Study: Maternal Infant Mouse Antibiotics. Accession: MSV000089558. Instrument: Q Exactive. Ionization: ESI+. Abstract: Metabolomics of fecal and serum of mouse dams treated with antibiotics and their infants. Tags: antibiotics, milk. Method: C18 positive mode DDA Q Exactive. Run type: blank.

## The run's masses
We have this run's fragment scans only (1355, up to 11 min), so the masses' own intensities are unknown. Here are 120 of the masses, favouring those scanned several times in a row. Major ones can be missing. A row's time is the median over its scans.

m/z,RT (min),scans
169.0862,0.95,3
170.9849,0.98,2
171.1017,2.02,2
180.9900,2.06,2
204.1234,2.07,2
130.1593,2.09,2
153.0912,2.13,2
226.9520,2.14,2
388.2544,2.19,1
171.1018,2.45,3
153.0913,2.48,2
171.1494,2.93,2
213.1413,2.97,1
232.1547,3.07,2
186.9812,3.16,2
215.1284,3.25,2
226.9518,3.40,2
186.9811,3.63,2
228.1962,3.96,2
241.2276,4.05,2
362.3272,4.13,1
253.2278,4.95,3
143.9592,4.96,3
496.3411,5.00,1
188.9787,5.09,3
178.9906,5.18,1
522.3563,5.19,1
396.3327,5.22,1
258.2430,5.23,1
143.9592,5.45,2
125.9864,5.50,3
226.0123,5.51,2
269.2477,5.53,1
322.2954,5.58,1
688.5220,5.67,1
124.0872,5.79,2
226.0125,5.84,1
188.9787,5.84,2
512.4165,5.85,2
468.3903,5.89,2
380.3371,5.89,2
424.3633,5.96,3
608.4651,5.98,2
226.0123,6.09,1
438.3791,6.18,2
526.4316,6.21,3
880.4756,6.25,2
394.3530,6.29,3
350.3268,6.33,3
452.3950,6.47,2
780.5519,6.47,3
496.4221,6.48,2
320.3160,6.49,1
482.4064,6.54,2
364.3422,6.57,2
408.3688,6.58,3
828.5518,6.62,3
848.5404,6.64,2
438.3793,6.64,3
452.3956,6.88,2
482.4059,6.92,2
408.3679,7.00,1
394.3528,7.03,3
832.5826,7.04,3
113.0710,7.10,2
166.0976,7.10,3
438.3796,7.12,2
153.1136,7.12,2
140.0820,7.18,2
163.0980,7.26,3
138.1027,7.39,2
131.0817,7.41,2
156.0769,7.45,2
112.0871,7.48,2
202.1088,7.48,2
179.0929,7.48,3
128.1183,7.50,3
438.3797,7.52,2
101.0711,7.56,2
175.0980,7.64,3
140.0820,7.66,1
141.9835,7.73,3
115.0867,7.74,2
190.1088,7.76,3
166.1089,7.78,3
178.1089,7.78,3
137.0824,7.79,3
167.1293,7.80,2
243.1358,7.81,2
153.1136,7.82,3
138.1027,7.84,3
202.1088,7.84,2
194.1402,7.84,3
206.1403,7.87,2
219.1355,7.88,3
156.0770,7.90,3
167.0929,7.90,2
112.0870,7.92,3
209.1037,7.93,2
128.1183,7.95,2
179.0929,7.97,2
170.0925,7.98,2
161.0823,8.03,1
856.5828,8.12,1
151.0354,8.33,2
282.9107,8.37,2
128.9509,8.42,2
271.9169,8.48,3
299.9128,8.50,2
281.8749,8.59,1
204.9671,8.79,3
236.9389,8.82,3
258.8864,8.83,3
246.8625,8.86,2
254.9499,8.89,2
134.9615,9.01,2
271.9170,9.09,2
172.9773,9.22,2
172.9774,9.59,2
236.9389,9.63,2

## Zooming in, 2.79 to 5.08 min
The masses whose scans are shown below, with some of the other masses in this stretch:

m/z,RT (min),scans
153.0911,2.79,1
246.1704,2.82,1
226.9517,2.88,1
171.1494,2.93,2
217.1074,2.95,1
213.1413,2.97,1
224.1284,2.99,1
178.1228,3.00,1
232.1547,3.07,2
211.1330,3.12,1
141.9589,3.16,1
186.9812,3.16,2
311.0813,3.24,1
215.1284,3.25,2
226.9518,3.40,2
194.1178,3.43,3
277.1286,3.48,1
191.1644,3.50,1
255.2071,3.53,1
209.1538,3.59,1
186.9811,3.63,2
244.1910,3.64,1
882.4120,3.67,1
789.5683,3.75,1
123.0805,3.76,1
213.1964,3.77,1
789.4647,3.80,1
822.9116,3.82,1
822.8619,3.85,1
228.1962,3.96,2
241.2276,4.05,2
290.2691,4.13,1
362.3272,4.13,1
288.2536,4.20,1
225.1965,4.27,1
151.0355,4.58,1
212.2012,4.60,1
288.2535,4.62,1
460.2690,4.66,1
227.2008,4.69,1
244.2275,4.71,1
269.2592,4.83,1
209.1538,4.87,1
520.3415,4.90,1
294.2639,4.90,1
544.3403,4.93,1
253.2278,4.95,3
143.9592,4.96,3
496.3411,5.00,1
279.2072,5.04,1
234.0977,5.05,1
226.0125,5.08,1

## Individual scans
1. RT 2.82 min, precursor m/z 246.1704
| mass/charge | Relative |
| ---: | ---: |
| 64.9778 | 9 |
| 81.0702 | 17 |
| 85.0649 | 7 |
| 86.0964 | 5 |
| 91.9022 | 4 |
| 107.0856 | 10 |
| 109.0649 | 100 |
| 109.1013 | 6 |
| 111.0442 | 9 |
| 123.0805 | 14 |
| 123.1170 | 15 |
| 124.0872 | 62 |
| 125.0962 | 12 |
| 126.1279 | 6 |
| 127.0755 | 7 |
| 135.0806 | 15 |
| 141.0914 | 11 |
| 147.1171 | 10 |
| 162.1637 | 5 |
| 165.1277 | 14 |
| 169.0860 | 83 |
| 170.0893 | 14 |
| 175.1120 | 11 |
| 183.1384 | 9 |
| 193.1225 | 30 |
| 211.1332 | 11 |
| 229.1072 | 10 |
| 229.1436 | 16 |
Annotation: Likely formula C12H20O4 ([M+NH4]+, ion C12H24NO4+). Estimated probability 0.95.
Peak assignments:
  81.0702 = C6H9+
  85.0649 = C5H9O+
  107.0856 = C8H11+
  109.0649 = C7H9O+
  109.1013 = C8H13+
  111.0442 = C6H7O2+
  123.0805 = C8H11O+
  123.1170 = C9H15+
  125.0962 = C8H13O+
  127.0755 = C7H11O2+
  135.0806 = C9H11O+
  141.0914 = C8H13O2+
  147.1171 = C11H15+
  165.1277 = C11H17O+
  169.0860 = C9H13O3+
  175.1120 = C12H15O+
  183.1384 = C11H19O2+
  193.1225 = C12H17O2+
  211.1332 = C12H19O3+
  229.1436 = C12H21O4+

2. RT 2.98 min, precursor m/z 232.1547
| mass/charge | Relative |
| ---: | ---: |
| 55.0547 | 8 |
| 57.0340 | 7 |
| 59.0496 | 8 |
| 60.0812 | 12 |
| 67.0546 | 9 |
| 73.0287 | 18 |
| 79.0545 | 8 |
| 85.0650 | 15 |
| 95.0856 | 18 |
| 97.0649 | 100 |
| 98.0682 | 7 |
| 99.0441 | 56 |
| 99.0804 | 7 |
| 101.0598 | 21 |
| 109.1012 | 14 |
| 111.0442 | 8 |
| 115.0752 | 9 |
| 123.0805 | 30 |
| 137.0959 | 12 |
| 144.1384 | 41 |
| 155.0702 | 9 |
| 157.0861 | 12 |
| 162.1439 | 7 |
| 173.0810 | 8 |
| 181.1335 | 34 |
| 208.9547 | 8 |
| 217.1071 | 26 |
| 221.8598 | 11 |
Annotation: Composition C11H22NO4+; not identified further. Estimated probability 1.00.
Peak assignments:
  55.0547 = C4H7+
  57.0340 = C3H5O+
  59.0496 = C3H7O+
  67.0546 = C5H7+
  73.0287 = C3H5O2+
  79.0545 = C6H7+
  85.0650 = C5H9O+
  95.0856 = C7H11+
  97.0649 = C6H9O+
  99.0441 = C5H7O2+
  99.0804 = C6H11O+
  101.0598 = C5H9O2+
  109.1012 = C8H13+
  111.0442 = C6H7O2+
  115.0752 = C6H11O2+
  123.0805 = C8H11O+
  137.0959 = C9H13O+
  155.0702 = C8H11O3+
  157.0861 = C8H13O3+
  173.0810 = C8H13O4+

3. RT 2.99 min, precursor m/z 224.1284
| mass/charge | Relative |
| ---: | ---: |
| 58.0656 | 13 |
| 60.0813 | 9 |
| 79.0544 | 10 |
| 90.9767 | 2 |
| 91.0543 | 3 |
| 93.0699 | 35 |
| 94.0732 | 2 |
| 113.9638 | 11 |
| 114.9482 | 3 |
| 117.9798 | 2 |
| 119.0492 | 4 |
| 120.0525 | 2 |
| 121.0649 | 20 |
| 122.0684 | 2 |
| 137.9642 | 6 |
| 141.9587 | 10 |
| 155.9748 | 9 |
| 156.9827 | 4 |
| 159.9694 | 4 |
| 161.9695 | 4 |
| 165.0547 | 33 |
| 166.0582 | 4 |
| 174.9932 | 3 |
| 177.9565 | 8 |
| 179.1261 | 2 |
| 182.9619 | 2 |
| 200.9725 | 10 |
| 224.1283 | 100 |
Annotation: Composition C12H18NO3+; not identified further. Estimated probability 1.00.
Peak assignments:
  58.0656 = C3H8N+
  60.0813 = C3H10N+
  79.0544 = C6H7+
  91.0543 = C7H7+
  93.0699 = C7H9+
  119.0492 = C8H7O+
  121.0649 = C8H9O+
  165.0547 = C9H9O3+
  224.1283 = precursor

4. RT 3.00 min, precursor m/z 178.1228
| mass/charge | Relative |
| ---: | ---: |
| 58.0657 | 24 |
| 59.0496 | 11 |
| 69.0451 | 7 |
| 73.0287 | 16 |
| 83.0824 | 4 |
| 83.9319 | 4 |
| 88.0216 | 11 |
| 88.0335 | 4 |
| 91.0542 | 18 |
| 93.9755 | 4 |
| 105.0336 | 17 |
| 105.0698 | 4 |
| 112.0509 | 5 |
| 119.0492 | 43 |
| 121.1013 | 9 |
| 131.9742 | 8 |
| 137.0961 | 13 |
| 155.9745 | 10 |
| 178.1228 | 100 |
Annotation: Composition C11H16NO+; not identified further. Estimated probability 1.00.
Possible structures for C11H16NO [M]+ (probability):
  trimethyl(phenacyl)azanium, C[N+](C)(C)CC(=O)c1ccccc1 0.33
  other 0.67
Peak assignments:
  58.0657 = C3H8N+
  59.0496 = C3H7O+
  91.0542 = C7H7+
  105.0336 = C7H5O+
  105.0698 = C8H9+
  119.0492 = C8H7O+
  121.1013 = C9H13+
  137.0961 = C9H13O+
  178.1228 = precursor

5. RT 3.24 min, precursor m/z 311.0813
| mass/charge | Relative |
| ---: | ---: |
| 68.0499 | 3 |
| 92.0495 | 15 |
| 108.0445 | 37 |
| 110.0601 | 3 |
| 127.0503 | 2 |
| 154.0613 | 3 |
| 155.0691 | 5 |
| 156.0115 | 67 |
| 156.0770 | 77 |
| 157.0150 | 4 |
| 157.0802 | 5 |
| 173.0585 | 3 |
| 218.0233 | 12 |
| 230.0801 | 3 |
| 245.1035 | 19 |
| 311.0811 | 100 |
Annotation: [M+H]+, C12H14N4O4S, COc1cc(NS(=O)(=O)c2ccc(N)cc2)nc(OC)n1, Sulfadimethoxine [level 2] Ambiguous: Sulfadoxine (COc1ncnc(NS(=O)(=O)c2ccc(N)cc2)c1OC) fits too. Belongs to Benzenoids > Benzene and substituted derivatives.
Peak assignments:
  92.0495 = C6H6N+
  108.0445 = C6H6NO+
  110.0601 = C6H8NO+
  127.0503 = C5H7N2O2+
  154.0613 = C6H8N3O2+
  156.0115 = C6H6NO2S+
  156.0770 = C6H10N3O2+
  218.0233 = C6H8N3O4S+
  245.1035 = C12H13N4O2+
  311.0811 = precursor

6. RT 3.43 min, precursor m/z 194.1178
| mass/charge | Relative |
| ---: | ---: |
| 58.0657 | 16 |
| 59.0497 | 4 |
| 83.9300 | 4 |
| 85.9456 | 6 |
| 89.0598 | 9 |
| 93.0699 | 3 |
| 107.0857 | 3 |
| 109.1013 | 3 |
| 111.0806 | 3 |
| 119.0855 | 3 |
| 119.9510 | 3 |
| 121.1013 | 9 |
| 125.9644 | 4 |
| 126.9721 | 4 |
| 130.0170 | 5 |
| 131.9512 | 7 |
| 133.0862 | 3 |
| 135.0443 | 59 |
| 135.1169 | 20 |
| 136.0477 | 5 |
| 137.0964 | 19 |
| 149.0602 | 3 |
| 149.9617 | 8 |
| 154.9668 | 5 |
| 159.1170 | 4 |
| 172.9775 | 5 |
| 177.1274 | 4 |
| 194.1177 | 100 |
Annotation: Composition C11H16NO2+; not identified further. Estimated probability 0.99.
Possible structures (probability):
  (3-carboxyphenyl)methyl-trimethylazanium, C[N+](C)(C)Cc1cccc(C(=O)O)c1 as [M]+ 0.22
  (4-carboxyphenyl)methyl-trimethylazanium, C[N+](C)(C)Cc1ccc(C(=O)O)cc1 as [M]+ 0.17
  1,3-Benzodioxolylbutanamine, CCC(N)Cc1ccc2c(c1)OCO2 as [M+H]+ 0.11
  C[N+](C)(C)CC(=O)c1ccc(O)cc1 as [M]+ (in silico) 0.03
  other 0.47
Peak assignments:
  58.0657 = C3H8N+
  59.0497 = C3H7O+
  93.0699 = C7H9+
  107.0857 = C8H11+
  109.1013 = C8H13+
  111.0806 = C7H11O+
  119.0855 = C9H11+
  121.1013 = C9H13+
  135.0443 = C8H7O2+
  135.1169 = C10H15+
  137.0964 = C9H13O+
  149.0602 = C9H9O2+
  194.1177 = precursor

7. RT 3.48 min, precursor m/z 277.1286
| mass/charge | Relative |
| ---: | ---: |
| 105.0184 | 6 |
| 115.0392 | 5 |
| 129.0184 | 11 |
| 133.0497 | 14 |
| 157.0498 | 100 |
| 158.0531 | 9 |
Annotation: [M+H]+, C12H20O7, CCOC(=O)CC(O)(CC(=O)OCC)C(=O)OCC, Triethyl citrate [level 2].
Peak assignments:
  105.0184 = C3H5O4+
  115.0392 = C5H7O3+
  129.0184 = C5H5O4+
  133.0497 = C5H9O4+
  157.0498 = C7H9O4+

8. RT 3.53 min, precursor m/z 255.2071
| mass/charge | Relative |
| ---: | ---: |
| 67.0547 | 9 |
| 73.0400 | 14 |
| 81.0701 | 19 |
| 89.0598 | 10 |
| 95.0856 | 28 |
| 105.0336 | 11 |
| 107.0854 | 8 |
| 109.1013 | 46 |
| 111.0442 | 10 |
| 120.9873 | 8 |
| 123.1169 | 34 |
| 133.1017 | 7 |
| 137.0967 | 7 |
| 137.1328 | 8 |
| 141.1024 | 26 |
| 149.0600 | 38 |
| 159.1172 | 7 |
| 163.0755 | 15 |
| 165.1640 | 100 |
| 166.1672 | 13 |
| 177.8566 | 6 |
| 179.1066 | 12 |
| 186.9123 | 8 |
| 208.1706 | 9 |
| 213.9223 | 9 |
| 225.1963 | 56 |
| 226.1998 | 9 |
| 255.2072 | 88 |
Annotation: Composition C14H27N2O2+; not identified further. Estimated probability 0.95.
Peak assignments:
  67.0547 = C5H7+
  73.0400 = C2H5N2O+
  81.0701 = C6H9+
  95.0856 = C7H11+
  105.0336 = C7H5O+
  107.0854 = C8H11+
  109.1013 = C8H13+
  111.0442 = C6H7O2+
  123.1169 = C9H15+
  133.1017 = C10H13+
  137.0967 = C9H13O+
  137.1328 = C10H17+
  141.1024 = C7H13N2O+
  159.1172 = C12H15+
  165.1640 = C12H21+
  208.1706 = C13H22NO+
  225.1963 = C13H25N2O+
  255.2072 = precursor

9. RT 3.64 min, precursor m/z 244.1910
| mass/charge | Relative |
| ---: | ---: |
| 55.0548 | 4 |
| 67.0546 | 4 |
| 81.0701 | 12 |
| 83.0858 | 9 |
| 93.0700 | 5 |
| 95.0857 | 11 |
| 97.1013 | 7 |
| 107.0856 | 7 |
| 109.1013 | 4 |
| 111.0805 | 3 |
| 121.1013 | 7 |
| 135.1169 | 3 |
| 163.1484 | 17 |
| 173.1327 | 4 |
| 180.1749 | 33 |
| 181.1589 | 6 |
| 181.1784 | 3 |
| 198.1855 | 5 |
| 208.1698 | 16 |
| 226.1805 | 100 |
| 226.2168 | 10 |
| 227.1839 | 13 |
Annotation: Likely formula C13H25NO3 ([M+H]+, ion C13H26NO3+). Estimated probability 0.97. Class: Fatty Acyls.
Possible structures for C13H25NO3 [M+H]+ (probability):
  13-amino-13-oxotridecanoic acid, NC(=O)CCCCCCCCCCCC(=O)O (in silico) 0.21
  other 0.79
Peak assignments:
  81.0701 = C6H9+
  83.0858 = C6H11+
  93.0700 = C7H9+
  95.0857 = C7H11+
  97.1013 = C7H13+
  107.0856 = C8H11+
  109.1013 = C8H13+
  121.1013 = C9H13+
  163.1484 = C12H19+
  173.1327 = C13H17+
  180.1749 = C12H22N+
  181.1589 = C12H21O+
  198.1855 = C12H24NO+
  208.1698 = C13H22NO+
  226.1805 = C13H24NO2+

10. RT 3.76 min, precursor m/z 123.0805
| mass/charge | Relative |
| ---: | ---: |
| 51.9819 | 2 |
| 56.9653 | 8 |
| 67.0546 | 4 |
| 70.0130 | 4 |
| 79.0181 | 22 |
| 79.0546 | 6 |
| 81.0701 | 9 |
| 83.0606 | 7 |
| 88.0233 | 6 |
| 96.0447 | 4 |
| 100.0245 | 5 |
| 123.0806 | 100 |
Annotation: Likely formula C8H10O ([M+H]+, ion C8H11O+). Estimated probability 0.97.
Peak assignments:
  67.0546 = C5H7+
  79.0181 = C5H3O+
  79.0546 = C6H7+
  81.0701 = C6H9+
  123.0806 = precursor

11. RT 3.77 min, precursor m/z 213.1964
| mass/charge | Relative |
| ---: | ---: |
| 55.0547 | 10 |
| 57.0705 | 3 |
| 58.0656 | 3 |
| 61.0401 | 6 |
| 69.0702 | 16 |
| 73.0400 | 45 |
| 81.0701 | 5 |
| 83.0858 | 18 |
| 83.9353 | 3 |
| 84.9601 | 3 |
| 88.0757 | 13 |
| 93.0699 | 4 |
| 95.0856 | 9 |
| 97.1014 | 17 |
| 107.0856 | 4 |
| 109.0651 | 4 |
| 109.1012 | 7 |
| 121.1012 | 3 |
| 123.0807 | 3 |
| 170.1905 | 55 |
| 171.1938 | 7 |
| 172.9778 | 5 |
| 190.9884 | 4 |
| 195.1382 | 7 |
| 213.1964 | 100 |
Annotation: Likely formula C12H24N2O ([M+H]+, ion C12H25N2O+). Estimated probability 0.92.
Possible structures for C12H24N2O [M+H]+ (probability):
  C=CCCCCCCCCCNC(N)=O (in silico) 0.20
  5-nonyl-4,5-dihydro-1,3-oxazol-2-amine, CCCCCCCCCC1CN=C(N)O1 0.05
  other 0.75
Peak assignments:
  55.0547 = C4H7+
  57.0705 = C4H9+
  58.0656 = C3H8N+
  69.0702 = C5H9+
  73.0400 = C2H5N2O+
  81.0701 = C6H9+
  83.0858 = C6H11+
  88.0757 = C4H10NO+
  93.0699 = C7H9+
  95.0856 = C7H11+
  97.1014 = C7H13+
  107.0856 = C8H11+
  109.0651 = C7H9O+
  109.1012 = C8H13+
  121.1012 = C9H13+
  170.1905 = C11H24N+
  213.1964 = precursor

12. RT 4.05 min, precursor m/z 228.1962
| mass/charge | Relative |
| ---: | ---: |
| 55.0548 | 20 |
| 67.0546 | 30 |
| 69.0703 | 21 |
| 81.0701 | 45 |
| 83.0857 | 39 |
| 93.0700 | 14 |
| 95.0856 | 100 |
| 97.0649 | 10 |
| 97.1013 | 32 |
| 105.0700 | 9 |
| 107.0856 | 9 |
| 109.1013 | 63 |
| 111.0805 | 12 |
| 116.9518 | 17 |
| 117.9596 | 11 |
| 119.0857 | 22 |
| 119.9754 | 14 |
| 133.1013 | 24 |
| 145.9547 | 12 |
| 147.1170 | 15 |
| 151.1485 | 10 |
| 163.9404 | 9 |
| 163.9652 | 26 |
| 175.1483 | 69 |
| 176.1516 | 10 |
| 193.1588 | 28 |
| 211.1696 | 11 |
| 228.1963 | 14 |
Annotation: Composition C13H26NO2+; not identified further. Estimated probability 1.00. Class: Fatty Acyls.
Peak assignments:
  55.0548 = C4H7+
  67.0546 = C5H7+
  69.0703 = C5H9+
  81.0701 = C6H9+
  83.0857 = C6H11+
  93.0700 = C7H9+
  95.0856 = C7H11+
  97.0649 = C6H9O+
  97.1013 = C7H13+
  105.0700 = C8H9+
  107.0856 = C8H11+
  109.1013 = C8H13+
  111.0805 = C7H11O+
  119.0857 = C9H11+
  133.1013 = C10H13+
  147.1170 = C11H15+
  151.1485 = C11H19+
  175.1483 = C13H19+
  193.1588 = C13H21O+
  211.1696 = C13H23O2+
  228.1963 = precursor

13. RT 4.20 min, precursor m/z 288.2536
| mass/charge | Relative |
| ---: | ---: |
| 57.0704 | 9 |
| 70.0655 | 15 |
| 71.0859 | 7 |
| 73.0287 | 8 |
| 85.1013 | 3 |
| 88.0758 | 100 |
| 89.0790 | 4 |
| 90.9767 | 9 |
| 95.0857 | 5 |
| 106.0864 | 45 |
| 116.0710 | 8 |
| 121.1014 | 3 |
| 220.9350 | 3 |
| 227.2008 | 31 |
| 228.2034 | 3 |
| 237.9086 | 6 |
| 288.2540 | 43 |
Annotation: Formula C16H33NO3, ion [M+H]+. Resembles Lauryl diethanolamide (C(C)CCCCCCCCCC(=O)N(CCO)CCO) but not peak for peak; possibly an isomer. The spectrum does not place double bonds or branches.
Peak assignments:
  70.0655 = C4H8N+
  71.0859 = C5H11+
  85.1013 = C6H13+
  88.0758 = C4H10NO+
  95.0857 = C7H11+
  106.0864 = C4H12NO2+
  227.2008 = C14H27O2+
  288.2540 = precursor

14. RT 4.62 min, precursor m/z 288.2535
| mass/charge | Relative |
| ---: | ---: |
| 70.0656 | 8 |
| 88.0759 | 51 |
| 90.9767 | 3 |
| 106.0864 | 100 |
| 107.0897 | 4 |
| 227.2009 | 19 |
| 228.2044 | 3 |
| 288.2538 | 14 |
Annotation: Neutral formula C16H33NO3 ([M+H]+); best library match Lauryl diethanolamide, SMILES CCCCCCCCCCCC(=O)N(CCO)CCO. Branching and double-bond position are not determined by this spectrum.
Peak assignments:
  70.0656 = C4H8N+
  88.0759 = C4H10NO+
  106.0864 = C4H12NO2+
  227.2009 = C14H27O2+
  288.2538 = precursor

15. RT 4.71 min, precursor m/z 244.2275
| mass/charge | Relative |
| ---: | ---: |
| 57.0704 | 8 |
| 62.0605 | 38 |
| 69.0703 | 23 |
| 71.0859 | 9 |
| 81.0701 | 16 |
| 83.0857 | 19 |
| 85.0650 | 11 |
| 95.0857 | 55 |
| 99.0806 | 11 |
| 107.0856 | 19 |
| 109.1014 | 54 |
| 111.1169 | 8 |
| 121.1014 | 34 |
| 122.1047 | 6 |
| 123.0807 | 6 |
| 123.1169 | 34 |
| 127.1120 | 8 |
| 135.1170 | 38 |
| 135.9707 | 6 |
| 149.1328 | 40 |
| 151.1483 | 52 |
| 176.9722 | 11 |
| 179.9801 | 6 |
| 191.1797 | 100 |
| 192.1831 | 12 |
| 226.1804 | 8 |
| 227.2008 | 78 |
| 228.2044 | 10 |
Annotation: Composition C14H30NO2+; not identified further. Estimated probability 1.00.
Peak assignments:
  57.0704 = C4H9+
  69.0703 = C5H9+
  71.0859 = C5H11+
  81.0701 = C6H9+
  83.0857 = C6H11+
  85.0650 = C5H9O+
  95.0857 = C7H11+
  99.0806 = C6H11O+
  107.0856 = C8H11+
  109.1014 = C8H13+
  111.1169 = C8H15+
  121.1014 = C9H13+
  123.0807 = C8H11O+
  123.1169 = C9H15+
  127.1120 = C8H15O+
  149.1328 = C11H17+
  151.1483 = C11H19+
  191.1797 = C14H23+
  227.2008 = C14H27O2+

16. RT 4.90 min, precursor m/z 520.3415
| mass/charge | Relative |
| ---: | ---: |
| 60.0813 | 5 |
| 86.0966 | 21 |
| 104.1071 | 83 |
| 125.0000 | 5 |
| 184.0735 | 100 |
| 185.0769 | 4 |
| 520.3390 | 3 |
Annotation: lysophosphatidylcholine; LPC 18:2; C26H50NO7P; [M+H]+.
Peak assignments:
  60.0813 = C3H10N+
  86.0966 = C5H12N+
  104.1071 = C5H14NO+
  125.0000 = C2H6O4P+
  184.0735 = C5H15NO4P+
  520.3390 = precursor

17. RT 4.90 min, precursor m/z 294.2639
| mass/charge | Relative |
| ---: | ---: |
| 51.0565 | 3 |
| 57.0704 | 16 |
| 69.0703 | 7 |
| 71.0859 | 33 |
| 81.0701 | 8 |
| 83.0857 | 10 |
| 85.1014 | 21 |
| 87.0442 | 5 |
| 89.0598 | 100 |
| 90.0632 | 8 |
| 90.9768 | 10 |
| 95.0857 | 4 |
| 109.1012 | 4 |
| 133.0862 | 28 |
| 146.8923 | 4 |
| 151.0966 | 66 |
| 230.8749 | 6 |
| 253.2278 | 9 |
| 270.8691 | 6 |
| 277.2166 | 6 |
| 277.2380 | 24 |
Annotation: Likely formula C15H32O4 ([M+NH4]+, ion C15H36NO4+). Estimated probability 0.97.
Possible structures for C15H32O4 [M+NH4]+ (probability):
  2-[2-(2-nonoxyethoxy)ethoxy]ethanol, CCCCCCCCCOCCOCCOCCO 0.49
  2-[2-[2-(7-methyloctoxy)ethoxy]ethoxy]ethanol, CC(C)CCCCCCOCCOCCOCCO 0.04
  2-[2-[2-(6-methyloctoxy)ethoxy]ethoxy]ethanol, CCC(C)CCCCCOCCOCCOCCO 0.04
  other 0.43
Peak assignments:
  57.0704 = C4H9+
  69.0703 = C5H9+
  71.0859 = C5H11+
  81.0701 = C6H9+
  83.0857 = C6H11+
  85.1014 = C6H13+
  87.0442 = C4H7O2+
  95.0857 = C7H11+
  109.1012 = C8H13+
  151.0966 = C6H15O4+
  277.2380 = C15H33O4+

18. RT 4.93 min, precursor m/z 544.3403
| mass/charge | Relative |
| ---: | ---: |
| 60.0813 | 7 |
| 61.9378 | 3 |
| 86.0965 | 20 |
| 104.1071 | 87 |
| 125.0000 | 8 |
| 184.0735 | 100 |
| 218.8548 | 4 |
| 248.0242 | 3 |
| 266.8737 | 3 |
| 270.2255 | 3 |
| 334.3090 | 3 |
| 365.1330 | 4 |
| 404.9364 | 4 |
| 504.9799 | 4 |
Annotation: LPC 20:4, C28H50NO7P, [M+H]+; lysophosphatidylcholine by its class-specific fragments.
Peak assignments:
  60.0813 = C3H10N+
  86.0965 = C5H12N+
  104.1071 = C5H14NO+
  125.0000 = C2H6O4P+
  184.0735 = C5H15NO4P+

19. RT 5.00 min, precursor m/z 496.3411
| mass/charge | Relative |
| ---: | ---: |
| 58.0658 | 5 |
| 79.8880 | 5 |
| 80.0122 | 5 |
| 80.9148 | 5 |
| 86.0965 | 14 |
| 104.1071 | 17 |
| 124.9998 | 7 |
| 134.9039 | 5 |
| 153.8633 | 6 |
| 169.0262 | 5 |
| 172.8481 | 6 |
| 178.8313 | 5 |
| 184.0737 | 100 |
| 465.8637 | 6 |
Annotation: Level 3: LPC 16:0 | C24H50NO7P | [M+H]+.
Peak assignments:
  58.0658 = C3H8N+
  86.0965 = C5H12N+
  104.1071 = C5H14NO+
  124.9998 = C2H6O4P+
  169.0262 = C4H10O5P+
  184.0737 = C5H15NO4P+

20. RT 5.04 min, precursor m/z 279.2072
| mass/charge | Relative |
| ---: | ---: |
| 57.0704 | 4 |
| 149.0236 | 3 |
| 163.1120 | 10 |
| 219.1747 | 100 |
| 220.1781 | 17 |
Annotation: Likely formula C16H26N2O2 ([M+H]+, ion C16H27N2O2+). Estimated probability 0.98. Class: Benzene and substituted derivatives.
Peak assignments:
  163.1120 = C11H15O+
  219.1747 = C15H23O+

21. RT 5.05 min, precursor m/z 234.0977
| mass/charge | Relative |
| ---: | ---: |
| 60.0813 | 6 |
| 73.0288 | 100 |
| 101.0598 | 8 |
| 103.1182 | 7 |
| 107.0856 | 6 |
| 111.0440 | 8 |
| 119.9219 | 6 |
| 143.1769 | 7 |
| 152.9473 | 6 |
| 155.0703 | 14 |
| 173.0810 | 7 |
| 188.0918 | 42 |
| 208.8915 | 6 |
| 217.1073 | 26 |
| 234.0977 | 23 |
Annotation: Composition C9H16NO6+; not identified further. Estimated probability 0.99. Class: Carboxylic acids and derivatives.
Possible structures for C9H15NO6 [M+H]+ (probability):
  2-[bis(2-formyloxyethyl)amino]ethyl formate, O=COCCN(CCOC=O)CCOC=O 0.42
  3-[bis(2-formyloxyethyl)amino]propanoic acid, O=COCCN(CCOC=O)CCC(=O)O 0.05
  3-[bis(2-carboxyethyl)amino]propanoic acid, O=C(O)CCN(CCC(=O)O)CCC(=O)O 0.04
  other 0.49
Peak assignments:
  60.0813 = C3H10N+
  73.0288 = C3H5O2+
  101.0598 = C5H9O2+
  107.0856 = C8H11+
  111.0440 = C6H7O2+
  155.0703 = C8H11O3+
  173.0810 = C8H13O4+
  188.0918 = C8H14NO4+
  234.0977 = precursor

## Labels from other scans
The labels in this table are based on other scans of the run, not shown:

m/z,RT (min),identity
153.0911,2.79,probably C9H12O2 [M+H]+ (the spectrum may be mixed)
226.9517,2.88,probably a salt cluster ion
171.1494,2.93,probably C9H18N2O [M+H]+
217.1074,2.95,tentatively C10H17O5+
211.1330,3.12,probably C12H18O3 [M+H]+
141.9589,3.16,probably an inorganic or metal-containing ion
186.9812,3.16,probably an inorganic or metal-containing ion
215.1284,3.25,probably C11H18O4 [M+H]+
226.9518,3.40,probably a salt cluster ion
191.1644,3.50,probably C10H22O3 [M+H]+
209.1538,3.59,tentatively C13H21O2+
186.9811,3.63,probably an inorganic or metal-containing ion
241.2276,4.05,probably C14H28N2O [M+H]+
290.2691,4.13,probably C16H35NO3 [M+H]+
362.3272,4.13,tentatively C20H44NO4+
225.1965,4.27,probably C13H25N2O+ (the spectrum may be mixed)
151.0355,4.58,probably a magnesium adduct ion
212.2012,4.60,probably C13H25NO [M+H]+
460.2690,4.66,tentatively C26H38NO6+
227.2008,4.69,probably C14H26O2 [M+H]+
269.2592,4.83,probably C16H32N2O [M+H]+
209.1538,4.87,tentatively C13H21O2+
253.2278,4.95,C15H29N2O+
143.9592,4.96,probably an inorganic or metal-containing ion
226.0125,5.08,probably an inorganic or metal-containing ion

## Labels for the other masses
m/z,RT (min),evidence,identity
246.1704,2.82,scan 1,probably C12H20O4 [M+NH4]+
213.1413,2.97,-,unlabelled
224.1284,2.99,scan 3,C12H18NO3+
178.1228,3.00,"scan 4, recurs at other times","C11H16NO+ (perhaps background, or a peak's tail)"
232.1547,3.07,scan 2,C11H22NO4+
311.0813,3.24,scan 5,"putatively Sulfadimethoxine or an isomer, C12H14N4O4S [M+H]+, often an added standard"
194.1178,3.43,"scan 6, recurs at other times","C11H16NO2+ (perhaps background, or a peak's tail)"
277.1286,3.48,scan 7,"putatively Triethyl citrate, C12H20O7 [M+H]+, usually a lab contaminant"
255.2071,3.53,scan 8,C14H27N2O2+
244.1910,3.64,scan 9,probably C13H25NO3 [M+H]+
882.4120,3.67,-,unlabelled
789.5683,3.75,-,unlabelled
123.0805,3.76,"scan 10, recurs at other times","probably C8H10O [M+H]+ (perhaps background, or a peak's tail)"
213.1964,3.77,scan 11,probably C12H24N2O [M+H]+
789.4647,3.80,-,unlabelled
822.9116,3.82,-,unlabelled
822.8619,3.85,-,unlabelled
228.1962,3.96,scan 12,C13H26NO2+
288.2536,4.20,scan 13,"tentatively Lauryl diethanolamide or an isomer, C16H33NO3 [M+H]+, usually a lab contaminant"
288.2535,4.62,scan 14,"putatively Lauryl diethanolamide or an isomer, C16H33NO3 [M+H]+, usually a lab contaminant"
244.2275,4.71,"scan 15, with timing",probably [M+NH4]+ of the molecule that gives 227.2008 (C14H26O2)
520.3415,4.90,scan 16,"LPC 18:2, C26H50NO7P [M+H]+"
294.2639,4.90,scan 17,probably C15H32O4 [M+NH4]+
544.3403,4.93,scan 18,"LPC 20:4, C28H50NO7P [M+H]+"
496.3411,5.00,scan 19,"LPC 16:0, C24H50NO7P [M+H]+"
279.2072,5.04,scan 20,probably C16H26N2O2 [M+H]+
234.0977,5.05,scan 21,C9H16NO6+

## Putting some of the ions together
- At 4.69 min, 2 masses probably come from one molecule, C14H26O2: 227.2008 [M+H]+ and 244.2275 [M+NH4]+.